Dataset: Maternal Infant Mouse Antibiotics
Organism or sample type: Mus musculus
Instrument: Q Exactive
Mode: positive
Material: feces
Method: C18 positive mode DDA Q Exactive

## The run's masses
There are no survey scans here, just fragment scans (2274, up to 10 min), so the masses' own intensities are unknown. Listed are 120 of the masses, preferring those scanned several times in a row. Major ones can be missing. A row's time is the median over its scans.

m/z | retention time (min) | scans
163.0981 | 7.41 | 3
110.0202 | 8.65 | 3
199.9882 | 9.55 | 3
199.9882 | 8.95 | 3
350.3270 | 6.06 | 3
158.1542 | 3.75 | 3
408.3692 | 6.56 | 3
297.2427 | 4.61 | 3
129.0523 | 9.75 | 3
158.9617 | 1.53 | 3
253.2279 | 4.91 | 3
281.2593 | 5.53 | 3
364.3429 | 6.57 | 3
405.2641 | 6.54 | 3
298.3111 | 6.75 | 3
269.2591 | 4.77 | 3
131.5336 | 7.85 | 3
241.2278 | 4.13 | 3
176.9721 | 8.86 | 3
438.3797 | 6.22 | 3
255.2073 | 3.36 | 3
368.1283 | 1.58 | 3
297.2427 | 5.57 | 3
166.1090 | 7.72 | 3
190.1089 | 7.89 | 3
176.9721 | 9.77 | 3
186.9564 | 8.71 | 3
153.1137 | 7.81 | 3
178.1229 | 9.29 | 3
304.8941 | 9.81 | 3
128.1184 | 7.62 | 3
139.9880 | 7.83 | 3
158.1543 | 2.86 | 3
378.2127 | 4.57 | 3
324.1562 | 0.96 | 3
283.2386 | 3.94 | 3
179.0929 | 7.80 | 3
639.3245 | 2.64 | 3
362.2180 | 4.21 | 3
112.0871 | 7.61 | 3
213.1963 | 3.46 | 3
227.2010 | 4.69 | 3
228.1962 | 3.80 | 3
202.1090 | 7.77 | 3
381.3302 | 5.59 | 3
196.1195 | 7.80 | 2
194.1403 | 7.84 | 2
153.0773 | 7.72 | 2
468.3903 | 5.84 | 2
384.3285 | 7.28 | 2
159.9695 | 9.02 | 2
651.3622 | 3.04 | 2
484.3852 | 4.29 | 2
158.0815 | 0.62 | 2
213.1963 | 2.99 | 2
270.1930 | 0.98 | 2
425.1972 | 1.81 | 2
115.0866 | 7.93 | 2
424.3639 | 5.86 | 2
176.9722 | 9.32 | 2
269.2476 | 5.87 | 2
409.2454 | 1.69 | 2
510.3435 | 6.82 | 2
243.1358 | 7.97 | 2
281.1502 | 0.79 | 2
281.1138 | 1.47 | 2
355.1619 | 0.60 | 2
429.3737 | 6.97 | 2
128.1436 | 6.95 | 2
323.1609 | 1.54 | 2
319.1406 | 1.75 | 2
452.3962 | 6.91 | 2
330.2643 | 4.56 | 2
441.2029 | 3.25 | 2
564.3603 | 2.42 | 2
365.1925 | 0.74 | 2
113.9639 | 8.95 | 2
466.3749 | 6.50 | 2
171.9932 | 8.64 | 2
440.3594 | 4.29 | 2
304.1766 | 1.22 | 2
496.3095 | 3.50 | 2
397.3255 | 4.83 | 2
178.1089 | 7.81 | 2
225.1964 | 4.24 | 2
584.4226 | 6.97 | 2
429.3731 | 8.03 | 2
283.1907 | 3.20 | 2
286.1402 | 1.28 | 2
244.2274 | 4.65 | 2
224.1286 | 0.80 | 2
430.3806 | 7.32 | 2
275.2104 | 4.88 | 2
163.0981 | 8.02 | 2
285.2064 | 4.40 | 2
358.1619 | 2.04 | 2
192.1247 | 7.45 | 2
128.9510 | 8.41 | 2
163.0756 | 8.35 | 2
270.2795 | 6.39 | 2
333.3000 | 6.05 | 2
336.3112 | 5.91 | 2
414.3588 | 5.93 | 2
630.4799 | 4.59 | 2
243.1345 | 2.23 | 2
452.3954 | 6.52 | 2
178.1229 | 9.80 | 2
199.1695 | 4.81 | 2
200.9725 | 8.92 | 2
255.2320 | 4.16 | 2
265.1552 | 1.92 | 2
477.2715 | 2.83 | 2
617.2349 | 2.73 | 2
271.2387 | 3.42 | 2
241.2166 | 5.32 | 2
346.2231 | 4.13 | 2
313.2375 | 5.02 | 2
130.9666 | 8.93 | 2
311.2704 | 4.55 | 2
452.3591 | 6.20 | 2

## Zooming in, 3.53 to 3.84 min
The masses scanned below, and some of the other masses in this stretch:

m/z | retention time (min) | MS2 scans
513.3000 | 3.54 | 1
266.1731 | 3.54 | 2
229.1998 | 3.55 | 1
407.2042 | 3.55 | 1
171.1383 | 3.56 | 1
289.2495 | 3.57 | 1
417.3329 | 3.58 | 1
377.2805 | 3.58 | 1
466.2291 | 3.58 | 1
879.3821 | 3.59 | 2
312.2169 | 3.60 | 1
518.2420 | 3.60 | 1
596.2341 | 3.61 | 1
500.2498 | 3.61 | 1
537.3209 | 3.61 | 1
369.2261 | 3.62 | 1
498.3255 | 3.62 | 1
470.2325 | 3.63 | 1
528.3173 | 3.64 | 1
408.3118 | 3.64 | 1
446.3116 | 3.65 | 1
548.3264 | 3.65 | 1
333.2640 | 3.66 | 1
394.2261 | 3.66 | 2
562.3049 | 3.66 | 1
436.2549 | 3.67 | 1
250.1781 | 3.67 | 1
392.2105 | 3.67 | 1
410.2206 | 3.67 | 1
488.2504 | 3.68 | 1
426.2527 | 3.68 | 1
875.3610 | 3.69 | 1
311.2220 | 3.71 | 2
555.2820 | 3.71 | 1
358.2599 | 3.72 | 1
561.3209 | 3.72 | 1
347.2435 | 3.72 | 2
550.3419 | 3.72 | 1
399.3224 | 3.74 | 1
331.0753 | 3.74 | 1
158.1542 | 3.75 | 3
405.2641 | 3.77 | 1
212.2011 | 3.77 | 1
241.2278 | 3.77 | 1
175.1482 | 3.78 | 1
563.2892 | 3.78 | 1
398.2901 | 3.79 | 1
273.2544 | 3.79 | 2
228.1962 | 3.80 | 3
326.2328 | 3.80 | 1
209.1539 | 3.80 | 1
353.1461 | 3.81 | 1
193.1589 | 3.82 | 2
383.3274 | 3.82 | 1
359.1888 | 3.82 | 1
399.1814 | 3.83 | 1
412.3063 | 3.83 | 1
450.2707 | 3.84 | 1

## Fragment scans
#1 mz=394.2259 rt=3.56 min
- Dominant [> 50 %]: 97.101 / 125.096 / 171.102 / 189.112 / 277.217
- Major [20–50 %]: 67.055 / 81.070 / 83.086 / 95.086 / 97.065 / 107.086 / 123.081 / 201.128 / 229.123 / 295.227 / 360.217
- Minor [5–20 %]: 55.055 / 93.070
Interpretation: Tentative composition C18H36NO6S+. A better scan would help confirm this.
Peaks:
55.055: C4H7+
67.055: C5H7+
81.070: C6H9+
83.086: C6H11+
93.070: C7H9+
95.086: C7H11+
97.065: C6H9O+
97.101: C7H13+
107.086: C8H11+
123.081: C8H11O+
125.096: C8H13O+
171.102: C9H15O3+
189.112: C9H17O4+
201.128: C14H17O+
229.123: C15H17O2+
295.227: C18H31O3+

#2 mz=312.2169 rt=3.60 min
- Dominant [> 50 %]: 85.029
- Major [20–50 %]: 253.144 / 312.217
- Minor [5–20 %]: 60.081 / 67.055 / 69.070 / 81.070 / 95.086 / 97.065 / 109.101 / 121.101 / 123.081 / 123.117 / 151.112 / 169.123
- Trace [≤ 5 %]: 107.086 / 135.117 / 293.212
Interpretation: acylcarnitine; CAR 10:2; C17H29NO4; [M+H]+.
Peaks:
60.081: C3H10N+
67.055: C5H7+
69.070: C5H9+
81.070: C6H9+
85.029: C4H5O2+
95.086: C7H11+
97.065: C6H9O+
107.086: C8H11+
109.101: C8H13+
121.101: C9H13+ (loss of C8H17NO4)
123.081: C8H11O+ (loss of C9H19NO3)
123.117: C9H15+ (loss of C8H15NO4)
135.117: C10H15+ (loss of C7H15NO4)
151.112: C10H15O+ (loss of C7H15NO3)
169.123: C10H17O2+ (loss of C7H13NO2)
253.144: C14H21O4+ (loss of C3H9N)
312.217: C17H30NO4+ precursor

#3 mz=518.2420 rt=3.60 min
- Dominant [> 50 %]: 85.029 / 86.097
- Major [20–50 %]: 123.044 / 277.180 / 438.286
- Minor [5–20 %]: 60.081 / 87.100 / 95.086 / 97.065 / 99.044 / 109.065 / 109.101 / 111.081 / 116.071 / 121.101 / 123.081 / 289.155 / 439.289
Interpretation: Ion C24H40NO9S+, likely [M+H]+ of C24H39NO9S; structure open.
Peaks:
60.081: C3H10N+
85.029: C4H5O2+
86.097: C5H12N+
95.086: C7H11+
97.065: C6H9O+
99.044: C5H7O2+
109.065: C7H9O+
109.101: C8H13+
111.081: C7H11O+
116.071: C5H10NO2+
121.101: C9H13+
123.044: C7H7O2+
123.081: C8H11O+
277.180: C17H25O3+
438.286: C24H40NO6+ (loss of SO3)

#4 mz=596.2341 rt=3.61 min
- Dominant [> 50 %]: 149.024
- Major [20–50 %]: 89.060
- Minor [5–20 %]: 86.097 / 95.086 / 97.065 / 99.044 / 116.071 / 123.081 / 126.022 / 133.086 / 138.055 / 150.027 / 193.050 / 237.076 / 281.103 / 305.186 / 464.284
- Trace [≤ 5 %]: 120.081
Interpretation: Low-mass fragments fit 138.055 C7H8NO2+, 133.086 C6H13O3+, 123.081 C8H11O+, 116.071 C5H10NO2+, 99.044 C5H7O2+, 97.065 C6H9O+, 95.086 C7H11+, 89.060 C4H9O2+, 86.097 C5H12N+.

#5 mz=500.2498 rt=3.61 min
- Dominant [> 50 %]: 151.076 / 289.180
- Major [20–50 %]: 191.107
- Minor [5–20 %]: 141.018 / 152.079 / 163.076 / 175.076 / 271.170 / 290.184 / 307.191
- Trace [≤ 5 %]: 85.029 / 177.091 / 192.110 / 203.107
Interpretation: Ion C24H38NO10+, likely [M+NH4]+ of C24H34O10; structure open.
Peaks:
85.029: C4H5O2+
141.018: C6H5O4+
151.076: C9H11O2+
163.076: C10H11O2+
175.076: C11H11O2+
177.091: C11H13O2+
191.107: C12H15O2+
203.107: C13H15O2+
271.170: C18H23O2+
289.180: C18H25O3+
307.191: C18H27O4+ (loss of C6H11NO6)

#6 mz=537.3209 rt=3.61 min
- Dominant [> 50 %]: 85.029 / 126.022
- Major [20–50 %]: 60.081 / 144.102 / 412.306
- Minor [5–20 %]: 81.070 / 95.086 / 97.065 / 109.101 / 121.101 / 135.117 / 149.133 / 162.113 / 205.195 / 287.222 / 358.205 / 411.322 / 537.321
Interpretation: Ion C25H49N2O8S+, likely [M+H]+ of C25H48N2O8S; structure open. Class: Fatty Acyls.
Peaks:
60.081: C3H10N+
81.070: C6H9+
85.029: C4H5O2+
95.086: C7H11+
97.065: C6H9O+
109.101: C8H13+
121.101: C9H13+
126.022: C2H8NO3S+
135.117: C10H15+
144.102: C7H14NO2+
149.133: C11H17+
162.113: C7H16NO3+
205.195: C15H25+
287.222: C16H31O4+
358.205: C18H32NO4S+ (loss of C7H17NO4)
411.322: C23H43N2O4+ (loss of C2H6O4S)
412.306: C23H42NO5+ (loss of C2H7NO3S)
537.321: C25H49N2O8S+ precursor
Structure candidates for C25H48N2O8S [M+H]+, most likely first:
C[N+](C)(C)CC(CC(=O)[O-])OC(=O)CCCCCCCCCCCCCCC(=O)NCCS(=O)(=O)O (in silico), p=0.21
not listed, p=0.79

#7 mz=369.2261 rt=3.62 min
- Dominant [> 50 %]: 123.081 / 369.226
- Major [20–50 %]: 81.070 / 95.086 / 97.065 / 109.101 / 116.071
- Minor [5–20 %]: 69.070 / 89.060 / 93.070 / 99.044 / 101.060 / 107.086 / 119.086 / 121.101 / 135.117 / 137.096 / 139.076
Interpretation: A weak lead: FA 18:1;O4, C18H34O6, [M+Na]+. Another ion of the same compound would help confirm this.
Peaks:
69.070: C5H9+
81.070: C6H9+
89.060: C4H9O2+
93.070: C7H9+
95.086: C7H11+
97.065: C6H9O+
99.044: C5H7O2+
101.060: C5H9O2+
107.086: C8H11+
109.101: C8H13+
119.086: C9H11+
121.101: C9H13+
123.081: C8H11O+
135.117: C10H15+
137.096: C9H13O+
139.076: C8H11O2+
369.226: C18H34NaO6+ precursor

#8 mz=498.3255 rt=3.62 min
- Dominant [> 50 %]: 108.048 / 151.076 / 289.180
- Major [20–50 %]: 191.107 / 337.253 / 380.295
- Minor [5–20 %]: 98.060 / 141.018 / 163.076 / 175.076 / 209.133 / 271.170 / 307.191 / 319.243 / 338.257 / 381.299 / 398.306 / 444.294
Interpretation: [M+H]+ of C27H47NO5S; best candidate, uncertain: CC(CCC(=O)NCCS(C)=O)C1CCC2C3C(O)CC4CC(O)CCC4(C)C3CC(O)C12C. Class: Steroids and steroid derivatives.
Peaks:
98.060: C5H8NO+
108.048: C3H10NOS+
141.018: C6H5O4+
151.076: C9H11O2+
163.076: C10H11O2+
175.076: C11H11O2+
191.107: C12H15O2+
209.133: C16H17+
271.170: C18H23O2+
289.180: C18H25O3+
307.191: C18H27O4+ (loss of C9H21NOS)
319.243: C24H31+
337.253: C24H33O+
380.295: C26H38NO+
398.306: C26H40NO2+
444.294: C27H42NO2S+ (loss of 3 H2O)
Structure candidates for C27H47NO5S [M+H]+, most likely first:
CC(CCC(=O)NCCS(C)=O)C1CCC2C3C(O)CC4CC(O)CCC4(C)C3CC(O)C12C, p=0.69
not listed, p=0.31

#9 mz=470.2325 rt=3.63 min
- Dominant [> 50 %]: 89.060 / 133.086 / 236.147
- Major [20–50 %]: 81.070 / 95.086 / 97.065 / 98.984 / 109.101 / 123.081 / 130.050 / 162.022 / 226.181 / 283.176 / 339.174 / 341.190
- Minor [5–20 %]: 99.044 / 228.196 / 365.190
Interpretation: Tentative formulas, best first: C22H36N3O6S+, score 0.54. The first would be C22H35N3O6S as [M+H]+. If C22H36N3O6S+: assigned product ions: 365.190 C19H29N2O3S+, 341.190 C17H29N2O3S+, 339.174 C17H27N2O3S+, 236.147 C14H22NS+, 228.196 C13H26NO2+, 226.181 C13H24NO2+, 162.022 C5H8NO3S+, 130.050 C5H8NO3+, 123.081 C8H11O+, 109.101 C8H13+, 99.044 C5H7O2+, 97.065 C6H9O+, 95.086 C7H11+, 81.070 C6H9+. Precursor loses C5H7NO3 to 341.190.

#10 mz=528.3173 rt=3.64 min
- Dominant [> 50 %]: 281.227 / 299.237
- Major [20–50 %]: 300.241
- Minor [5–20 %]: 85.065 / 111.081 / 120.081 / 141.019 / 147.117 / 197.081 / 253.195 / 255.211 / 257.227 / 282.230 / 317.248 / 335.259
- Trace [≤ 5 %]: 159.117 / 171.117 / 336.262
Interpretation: Ion C27H46NO9+, likely [M+NH4]+ of C27H42O9; structure open. Class: Steroids and steroid derivatives.
Peaks:
85.065: C5H9O+
111.081: C7H11O+
141.019: C6H5O4+
147.117: C11H15+
159.117: C12H15+
171.117: C13H15+
197.081: C10H13O4+
253.195: C19H25+
255.211: C19H27+
257.227: C19H29+
281.227: C21H29+
299.237: C21H31O+
317.248: C21H33O2+
335.259: C21H35O3+ (loss of C6H11NO6)

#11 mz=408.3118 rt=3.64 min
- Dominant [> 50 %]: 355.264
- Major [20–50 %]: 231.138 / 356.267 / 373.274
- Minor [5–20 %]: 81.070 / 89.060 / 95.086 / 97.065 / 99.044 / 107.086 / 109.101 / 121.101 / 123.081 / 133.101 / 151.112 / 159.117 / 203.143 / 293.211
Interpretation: Likely 7alpha-hydroxy-3-oxo-5beta-cholan-24-oate, CC(CCC(=O)O)C1CCC2C3C(O)CC4CC(=O)CCC4(C)C3CCC12C or a close isomer (C24H38O4, [M+NH4]+). Class: Steroids and steroid derivatives.
Peaks:
81.070: C6H9+
95.086: C7H11+
97.065: C6H9O+
99.044: C5H7O2+
107.086: C8H11+
109.101: C8H13+
121.101: C9H13+
123.081: C8H11O+
133.101: C10H13+
151.112: C10H15O+
159.117: C12H15+
203.143: C14H19O+
293.211: C18H29O3+ (loss of C6H13NO)
355.264: C24H35O2+ (loss of 2 H2O + NH3)
373.274: C24H37O3+ (loss of H2O + NH3)

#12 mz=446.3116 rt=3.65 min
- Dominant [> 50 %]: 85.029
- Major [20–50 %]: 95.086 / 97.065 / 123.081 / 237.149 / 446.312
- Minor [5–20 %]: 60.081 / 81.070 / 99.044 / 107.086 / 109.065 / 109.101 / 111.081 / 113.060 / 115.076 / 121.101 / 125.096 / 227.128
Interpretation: Tentative composition C23H44NO7+. Another ion of the same compound would help confirm this.
Peaks:
60.081: C3H10N+
81.070: C6H9+
85.029: C4H5O2+
95.086: C7H11+
97.065: C6H9O+
99.044: C5H7O2+
107.086: C8H11+
109.065: C7H9O+
109.101: C8H13+
111.081: C7H11O+
113.060: C6H9O2+
115.076: C6H11O2+
121.101: C9H13+
123.081: C8H11O+
125.096: C8H13O+
227.128: C12H19O4+
237.149: C14H21O3+
446.312: C23H44NO7+ precursor

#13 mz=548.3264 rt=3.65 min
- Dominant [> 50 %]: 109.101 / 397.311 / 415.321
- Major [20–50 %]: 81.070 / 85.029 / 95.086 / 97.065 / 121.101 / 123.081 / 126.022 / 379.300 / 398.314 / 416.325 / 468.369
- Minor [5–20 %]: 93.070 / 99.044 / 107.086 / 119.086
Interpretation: The ion is C27H50NO8S+. Class: Steroids and steroid derivatives.
Peaks:
81.070: C6H9+
85.029: C4H5O2+
93.070: C7H9+
95.086: C7H11+
97.065: C6H9O+
99.044: C5H7O2+
107.086: C8H11+
109.101: C8H13+
119.086: C9H11+
121.101: C9H13+
123.081: C8H11O+
468.369: C27H50NO5+ (loss of SO3)

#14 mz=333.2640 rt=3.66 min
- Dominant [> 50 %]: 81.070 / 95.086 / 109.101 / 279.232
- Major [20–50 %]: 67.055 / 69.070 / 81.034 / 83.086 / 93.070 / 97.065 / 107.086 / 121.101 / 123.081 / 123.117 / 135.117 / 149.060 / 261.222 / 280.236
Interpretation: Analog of FA 18:1;O2; mass difference +18.0106, +H2O. (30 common, 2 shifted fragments) Ion formula C18H37O5+. The scaffold is a hypothesis.
Peaks:
67.055: C5H7+
69.070: C5H9+
81.070: C6H9+
83.086: C6H11+
93.070: C7H9+
95.086: C7H11+
97.065: C6H9O+
107.086: C8H11+
109.101: C8H13+
121.101: C9H13+
123.081: C8H11O+
123.117: C9H15+
135.117: C10H15+
261.222: C18H29O+
279.232: C18H31O2+ (loss of 3 H2O)

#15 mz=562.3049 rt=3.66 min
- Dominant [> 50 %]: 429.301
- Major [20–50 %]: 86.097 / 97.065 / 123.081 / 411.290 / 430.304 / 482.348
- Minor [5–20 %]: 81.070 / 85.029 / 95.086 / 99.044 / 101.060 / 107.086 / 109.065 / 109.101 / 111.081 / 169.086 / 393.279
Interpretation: Tentative composition C27H48NO9S+. A better scan would help confirm this.
Peaks:
81.070: C6H9+
85.029: C4H5O2+
95.086: C7H11+
97.065: C6H9O+
99.044: C5H7O2+
101.060: C5H9O2+
107.086: C8H11+
109.065: C7H9O+
109.101: C8H13+
111.081: C7H11O+
123.081: C8H11O+
169.086: C9H13O3+
482.348: C27H48NO6+ (loss of SO3)

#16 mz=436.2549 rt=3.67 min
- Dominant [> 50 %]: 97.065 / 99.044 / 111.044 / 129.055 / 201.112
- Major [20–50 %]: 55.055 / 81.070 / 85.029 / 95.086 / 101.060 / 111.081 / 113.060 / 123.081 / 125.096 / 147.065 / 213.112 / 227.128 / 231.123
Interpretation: Ion C20H38NO9+, likely [M+NH4]+ of C20H34O9; structure open. A better scan would help confirm this.
Peaks:
55.055: C4H7+
81.070: C6H9+
85.029: C4H5O2+
95.086: C7H11+
97.065: C6H9O+
99.044: C5H7O2+
101.060: C5H9O2+
111.044: C6H7O2+
111.081: C7H11O+
113.060: C6H9O2+
123.081: C8H11O+
125.096: C8H13O+
129.055: C6H9O3+
147.065: C6H11O4+
201.112: C10H17O4+
213.112: C11H17O4+
227.128: C12H19O4+
231.123: C11H19O5+

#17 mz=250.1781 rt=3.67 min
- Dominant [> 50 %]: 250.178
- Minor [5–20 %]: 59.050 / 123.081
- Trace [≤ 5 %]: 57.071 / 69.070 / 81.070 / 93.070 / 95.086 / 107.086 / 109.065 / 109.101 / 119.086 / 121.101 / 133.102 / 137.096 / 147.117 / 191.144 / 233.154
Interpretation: Tentatively 13-aminotridec-8-enoic acid, NCCCCC=CCCCCCCC(=O)O or a related isomer (C13H25NO2, [M+Na]+). Class: Fatty Acyls. Another ion of the same compound would help confirm this.
Peaks:
57.071: C4H9+ (loss of C9H16NNaO2)
59.050: C3H7O+ (loss of C10H18NNaO)
69.070: C5H9+ (loss of C8H16NNaO2)
81.070: C6H9+ (loss of C7H16NNaO2)
93.070: C7H9+
95.086: C7H11+ (loss of C6H14NNaO2)
107.086: C8H11+
109.065: C7H9O+
109.101: C8H13+ (loss of C5H12NNaO2)
119.086: C9H11+
121.101: C9H13+
123.081: C8H11O+
133.102: C10H13+
137.096: C9H13O+
147.117: C11H15+
191.144: C13H19O+
250.178: C13H25NNaO2+ precursor

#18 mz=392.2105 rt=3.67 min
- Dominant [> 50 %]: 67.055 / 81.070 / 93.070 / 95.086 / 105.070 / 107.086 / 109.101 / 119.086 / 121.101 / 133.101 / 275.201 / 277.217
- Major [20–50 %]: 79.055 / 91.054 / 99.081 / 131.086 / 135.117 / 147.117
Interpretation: Ion C18H34NO6S+, likely [M+NH4]+ of C18H30O6S; structure open.
Peaks:
67.055: C5H7+
79.055: C6H7+
81.070: C6H9+
91.054: C7H7+
93.070: C7H9+
95.086: C7H11+
99.081: C6H11O+
105.070: C8H9+
107.086: C8H11+
109.101: C8H13+
119.086: C9H11+
121.101: C9H13+
131.086: C10H11+
133.101: C10H13+
135.117: C10H15+
147.117: C11H15+

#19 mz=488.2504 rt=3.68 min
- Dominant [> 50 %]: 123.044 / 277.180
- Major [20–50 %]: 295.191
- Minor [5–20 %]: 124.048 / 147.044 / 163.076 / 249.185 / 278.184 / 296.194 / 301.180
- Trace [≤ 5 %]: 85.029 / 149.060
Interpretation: Ion C23H38NO10+, likely [M+NH4]+ of C23H34O10; structure open.
Peaks:
85.029: C4H5O2+
123.044: C7H7O2+
147.044: C9H7O2+
149.060: C9H9O2+
163.076: C10H11O2+
249.185: C16H25O2+
277.180: C17H25O3+
295.191: C17H27O4+ (loss of C6H11NO6)
Structure candidates for C23H34O10 [M+NH4]+, most likely first:
O=C(O)CCCCCCCCCCc1cc(O)cc(OC2OC(C(=O)O)C(O)C(O)C2O)c1 (in silico), p=0.12
not listed, p=0.88

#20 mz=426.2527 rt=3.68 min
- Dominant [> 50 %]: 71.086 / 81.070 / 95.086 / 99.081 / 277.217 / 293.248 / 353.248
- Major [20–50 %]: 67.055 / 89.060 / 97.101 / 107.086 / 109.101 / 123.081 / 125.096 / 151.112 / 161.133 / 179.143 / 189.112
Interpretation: Low-mass fragments fit 161.133 C12H17+, 151.112 C10H15O+, 125.096 C8H13O+, 123.081 C8H11O+, 109.101 C8H13+, 107.086 C8H11+, 99.081 C6H11O+, 97.101 C7H13+, 95.086 C7H11+, 89.060 C4H9O2+, 81.070 C6H9+, 71.086 C5H11+, 67.055 C5H7+.

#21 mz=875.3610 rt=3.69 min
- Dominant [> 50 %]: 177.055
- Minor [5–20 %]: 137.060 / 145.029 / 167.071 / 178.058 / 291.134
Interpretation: Low-mass fragments fit 167.071 C9H11O3+, 137.060 C8H9O2+.

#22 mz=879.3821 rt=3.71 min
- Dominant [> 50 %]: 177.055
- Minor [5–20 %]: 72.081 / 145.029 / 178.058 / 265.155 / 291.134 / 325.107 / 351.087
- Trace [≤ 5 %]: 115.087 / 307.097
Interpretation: Tentative composition C48H55N4O12+.
Peaks:
72.081: C4H10N+
115.087: C5H11N2O+
145.029: C9H5O2+
177.055: C10H9O3+
265.155: C14H21N2O3+
291.134: C15H19N2O4+
307.097: C19H15O4+
325.107: C19H17O5+
351.087: C20H15O6+

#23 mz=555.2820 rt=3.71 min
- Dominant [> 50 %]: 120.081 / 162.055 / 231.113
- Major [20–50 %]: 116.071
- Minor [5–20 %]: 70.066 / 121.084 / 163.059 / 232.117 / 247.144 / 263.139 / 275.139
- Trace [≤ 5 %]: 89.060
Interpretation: Tentative composition C29H39N4O7+.
Peaks:
70.066: C4H8N+
116.071: C5H10NO2+
120.081: C8H10N+
162.055: C9H8NO2+
231.113: C13H15N2O2+
247.144: C14H19N2O2+
263.139: C14H19N2O3+
275.139: C15H19N2O3+

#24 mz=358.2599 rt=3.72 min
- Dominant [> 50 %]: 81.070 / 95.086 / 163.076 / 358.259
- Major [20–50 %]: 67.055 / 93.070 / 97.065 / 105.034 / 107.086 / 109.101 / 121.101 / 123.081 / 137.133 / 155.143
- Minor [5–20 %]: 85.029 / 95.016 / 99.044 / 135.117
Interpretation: Ion C19H36NO5+, likely [M+H]+ of C19H35NO5; structure open.
Peaks:
67.055: C5H7+
81.070: C6H9+
85.029: C4H5O2+
93.070: C7H9+
95.086: C7H11+
97.065: C6H9O+
99.044: C5H7O2+
105.034: C7H5O+
107.086: C8H11+
109.101: C8H13+
121.101: C9H13+
123.081: C8H11O+
135.117: C10H15+
137.133: C10H17+
155.143: C10H19O+
163.076: C10H11O2+
358.259: C19H36NO5+ precursor
Structure candidates for C19H35NO5 [M+H]+, most likely first:
CCCCCCC=CCC(O)CC(=O)OC(CCC(=O)[O-])[N+](C)(C)C (in silico), p=0.08
not listed, p=0.92

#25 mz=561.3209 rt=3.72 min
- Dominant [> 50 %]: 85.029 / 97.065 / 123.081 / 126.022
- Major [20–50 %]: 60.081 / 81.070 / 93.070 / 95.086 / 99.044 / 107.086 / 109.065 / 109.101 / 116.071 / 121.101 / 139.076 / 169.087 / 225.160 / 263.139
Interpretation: Tentative formulas, best first: C27H49N2O8S+, score 0.38. Low-mass fragments fit 169.087 C9H13O3+, 139.076 C8H11O2+, 123.081 C8H11O+, 121.101 C9H13+, 116.071 C5H10NO2+, 109.101 C8H13+, 109.065 C7H9O+, 107.086 C8H11+, 99.044 C5H7O2+, 97.065 C6H9O+, 95.086 C7H11+, 93.070 C7H9+, 85.029 C4H5O2+, 81.070 C6H9+, 60.081 C3H10N+.

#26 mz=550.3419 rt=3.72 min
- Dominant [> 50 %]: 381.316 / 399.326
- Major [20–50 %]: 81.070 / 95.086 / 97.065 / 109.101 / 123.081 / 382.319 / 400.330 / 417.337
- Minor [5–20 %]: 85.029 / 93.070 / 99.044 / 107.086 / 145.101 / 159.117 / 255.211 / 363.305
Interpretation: Ion C27H52NO8S+, likely [M+NH4]+ of C27H48O8S; structure open. Class: Steroids and steroid derivatives.
Peaks:
81.070: C6H9+
85.029: C4H5O2+
93.070: C7H9+
95.086: C7H11+
97.065: C6H9O+
99.044: C5H7O2+
107.086: C8H11+
109.101: C8H13+
123.081: C8H11O+
145.101: C11H13+
159.117: C12H15+
255.211: C19H27+
Structure candidates for C27H48O8S [M+NH4]+, most likely first:
CC(CCCC(C)(O)COS(=O)(=O)O)C1CCC2C3C(O)CC4CC(O)CCC4(C)C3CC(O)C12C, p=0.14
5b-Cyprinol sulfate, CC(CCCC(CO)COS(=O)(=O)O)C1CCC2C3C(O)CC4CC(O)CCC4(C)C3CC(O)C12C, p=0.06
CC(CO)C(CCC(C)C1CCC2C3C(O)CC4CC(O)CCC4(C)C3CC(O)C12C)OS(=O)(=O)O (in silico), p=0.03
not listed, p=0.77

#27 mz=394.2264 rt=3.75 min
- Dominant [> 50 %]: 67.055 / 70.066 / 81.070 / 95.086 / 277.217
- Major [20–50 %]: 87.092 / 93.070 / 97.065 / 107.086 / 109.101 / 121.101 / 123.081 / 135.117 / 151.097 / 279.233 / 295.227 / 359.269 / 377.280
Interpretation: The ion is C18H36NO6S+. A better scan would help confirm this.
Peaks:
67.055: C5H7+
81.070: C6H9+
93.070: C7H9+
95.086: C7H11+
97.065: C6H9O+
107.086: C8H11+
109.101: C8H13+
121.101: C9H13+
123.081: C8H11O+
135.117: C10H15+
151.097: C6H15O4+
295.227: C18H31O3+

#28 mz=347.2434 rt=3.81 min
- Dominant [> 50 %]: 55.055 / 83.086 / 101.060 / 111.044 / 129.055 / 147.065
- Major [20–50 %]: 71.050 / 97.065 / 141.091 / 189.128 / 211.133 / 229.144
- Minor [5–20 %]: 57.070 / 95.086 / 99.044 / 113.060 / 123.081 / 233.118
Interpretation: Ion C18H35O6+, likely [M+H]+ of C18H34O6; structure open. Class: Fatty Acyls.
Peaks:
55.055: C4H7+
57.070: C4H9+
71.050: C4H7O+
83.086: C6H11+
95.086: C7H11+
97.065: C6H9O+
99.044: C5H7O2+
101.060: C5H9O2+
111.044: C6H7O2+
113.060: C6H9O2+
123.081: C8H11O+
129.055: C6H9O3+
141.091: C8H13O2+
147.065: C6H11O4+
189.128: C13H17O+
229.144: C12H21O4+ (loss of C6H14O2)
Structure candidates for C18H34O6 [M+H]+, most likely first:
bis(6-hydroxyhexyl) hexanedioate, O=C(CCCCC(=O)OCCCCCCO)OCCCCCCO, p=0.20
not listed, p=0.80

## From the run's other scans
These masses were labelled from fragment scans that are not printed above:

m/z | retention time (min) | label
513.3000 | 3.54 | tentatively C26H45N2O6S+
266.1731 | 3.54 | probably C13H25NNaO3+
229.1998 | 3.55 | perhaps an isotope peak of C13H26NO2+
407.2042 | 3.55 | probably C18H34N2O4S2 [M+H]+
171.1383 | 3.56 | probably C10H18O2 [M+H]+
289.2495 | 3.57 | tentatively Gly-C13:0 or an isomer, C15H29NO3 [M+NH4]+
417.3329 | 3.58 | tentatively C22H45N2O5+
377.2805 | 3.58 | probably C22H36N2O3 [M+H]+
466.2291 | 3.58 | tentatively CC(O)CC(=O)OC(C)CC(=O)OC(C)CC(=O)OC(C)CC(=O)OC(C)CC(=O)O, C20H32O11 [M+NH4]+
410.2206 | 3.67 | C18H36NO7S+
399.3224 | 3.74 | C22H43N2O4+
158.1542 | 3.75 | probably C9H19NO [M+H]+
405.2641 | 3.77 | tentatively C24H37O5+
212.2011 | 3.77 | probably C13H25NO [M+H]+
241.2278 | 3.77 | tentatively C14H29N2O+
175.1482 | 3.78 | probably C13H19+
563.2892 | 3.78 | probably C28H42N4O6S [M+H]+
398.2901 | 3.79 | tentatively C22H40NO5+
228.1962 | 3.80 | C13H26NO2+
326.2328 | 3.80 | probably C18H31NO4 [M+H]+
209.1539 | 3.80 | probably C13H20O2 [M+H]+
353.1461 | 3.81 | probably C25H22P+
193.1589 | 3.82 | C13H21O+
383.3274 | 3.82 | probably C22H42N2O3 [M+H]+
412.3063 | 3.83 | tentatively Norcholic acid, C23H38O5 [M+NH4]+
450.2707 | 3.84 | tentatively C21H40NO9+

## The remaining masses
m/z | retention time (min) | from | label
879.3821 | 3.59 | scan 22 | tentatively C48H55N4O12+
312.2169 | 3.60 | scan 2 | CAR 10:2, C17H29NO4 [M+H]+
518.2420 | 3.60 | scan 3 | probably C24H39NO9S [M+H]+
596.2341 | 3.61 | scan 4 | unknown
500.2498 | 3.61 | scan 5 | probably C24H34O10 [M+NH4]+
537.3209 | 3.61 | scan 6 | probably C25H48N2O8S [M+H]+
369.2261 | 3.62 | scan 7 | tentatively FA 18:1;O4, C18H34O6 [M+Na]+
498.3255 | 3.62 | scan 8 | tentatively CC(CCC(=O)NCCS(C)=O)C1CCC2C3C(O)CC4CC(O)CCC4(C)C3CC(O)C12C, C27H47NO5S [M+H]+
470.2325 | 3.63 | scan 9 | unknown
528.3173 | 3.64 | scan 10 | probably C27H42O9 [M+NH4]+
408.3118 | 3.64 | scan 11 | likely 7alpha-hydroxy-3-oxo-5beta-cholan-24-oate or an isomer, C24H38O4 [M+NH4]+
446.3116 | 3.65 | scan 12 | tentatively C23H44NO7+
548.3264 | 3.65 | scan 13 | C27H50NO8S+
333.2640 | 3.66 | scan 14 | C18H37O5+
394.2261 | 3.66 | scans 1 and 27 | tentatively C18H36NO6S+
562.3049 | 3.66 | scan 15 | tentatively C27H48NO9S+
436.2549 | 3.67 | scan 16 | probably C20H34O9 [M+NH4]+
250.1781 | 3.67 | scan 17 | tentatively 13-aminotridec-8-enoic acid or an isomer, C13H25NO2 [M+Na]+
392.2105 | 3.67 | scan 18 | probably C18H30O6S [M+NH4]+
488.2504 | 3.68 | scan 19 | probably C23H34O10 [M+NH4]+
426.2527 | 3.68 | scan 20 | unknown
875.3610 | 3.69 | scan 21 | unknown
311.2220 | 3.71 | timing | probably [M+H-2H2O]+ of the molecule that gives 347.2435 (C18H34O6)
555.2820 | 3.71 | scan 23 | tentatively C29H39N4O7+
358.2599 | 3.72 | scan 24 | probably C19H35NO5 [M+H]+
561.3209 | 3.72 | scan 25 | unknown
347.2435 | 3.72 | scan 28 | probably C18H34O6 [M+H]+
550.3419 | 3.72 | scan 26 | probably C27H48O8S [M+NH4]+
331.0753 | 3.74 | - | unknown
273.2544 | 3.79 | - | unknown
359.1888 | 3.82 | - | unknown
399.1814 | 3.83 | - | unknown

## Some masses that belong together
- At 3.72 min, 2 masses probably come from one molecule, C18H34O6: 347.2435 [M+H]+ and 311.2220 [M+H-2H2O]+.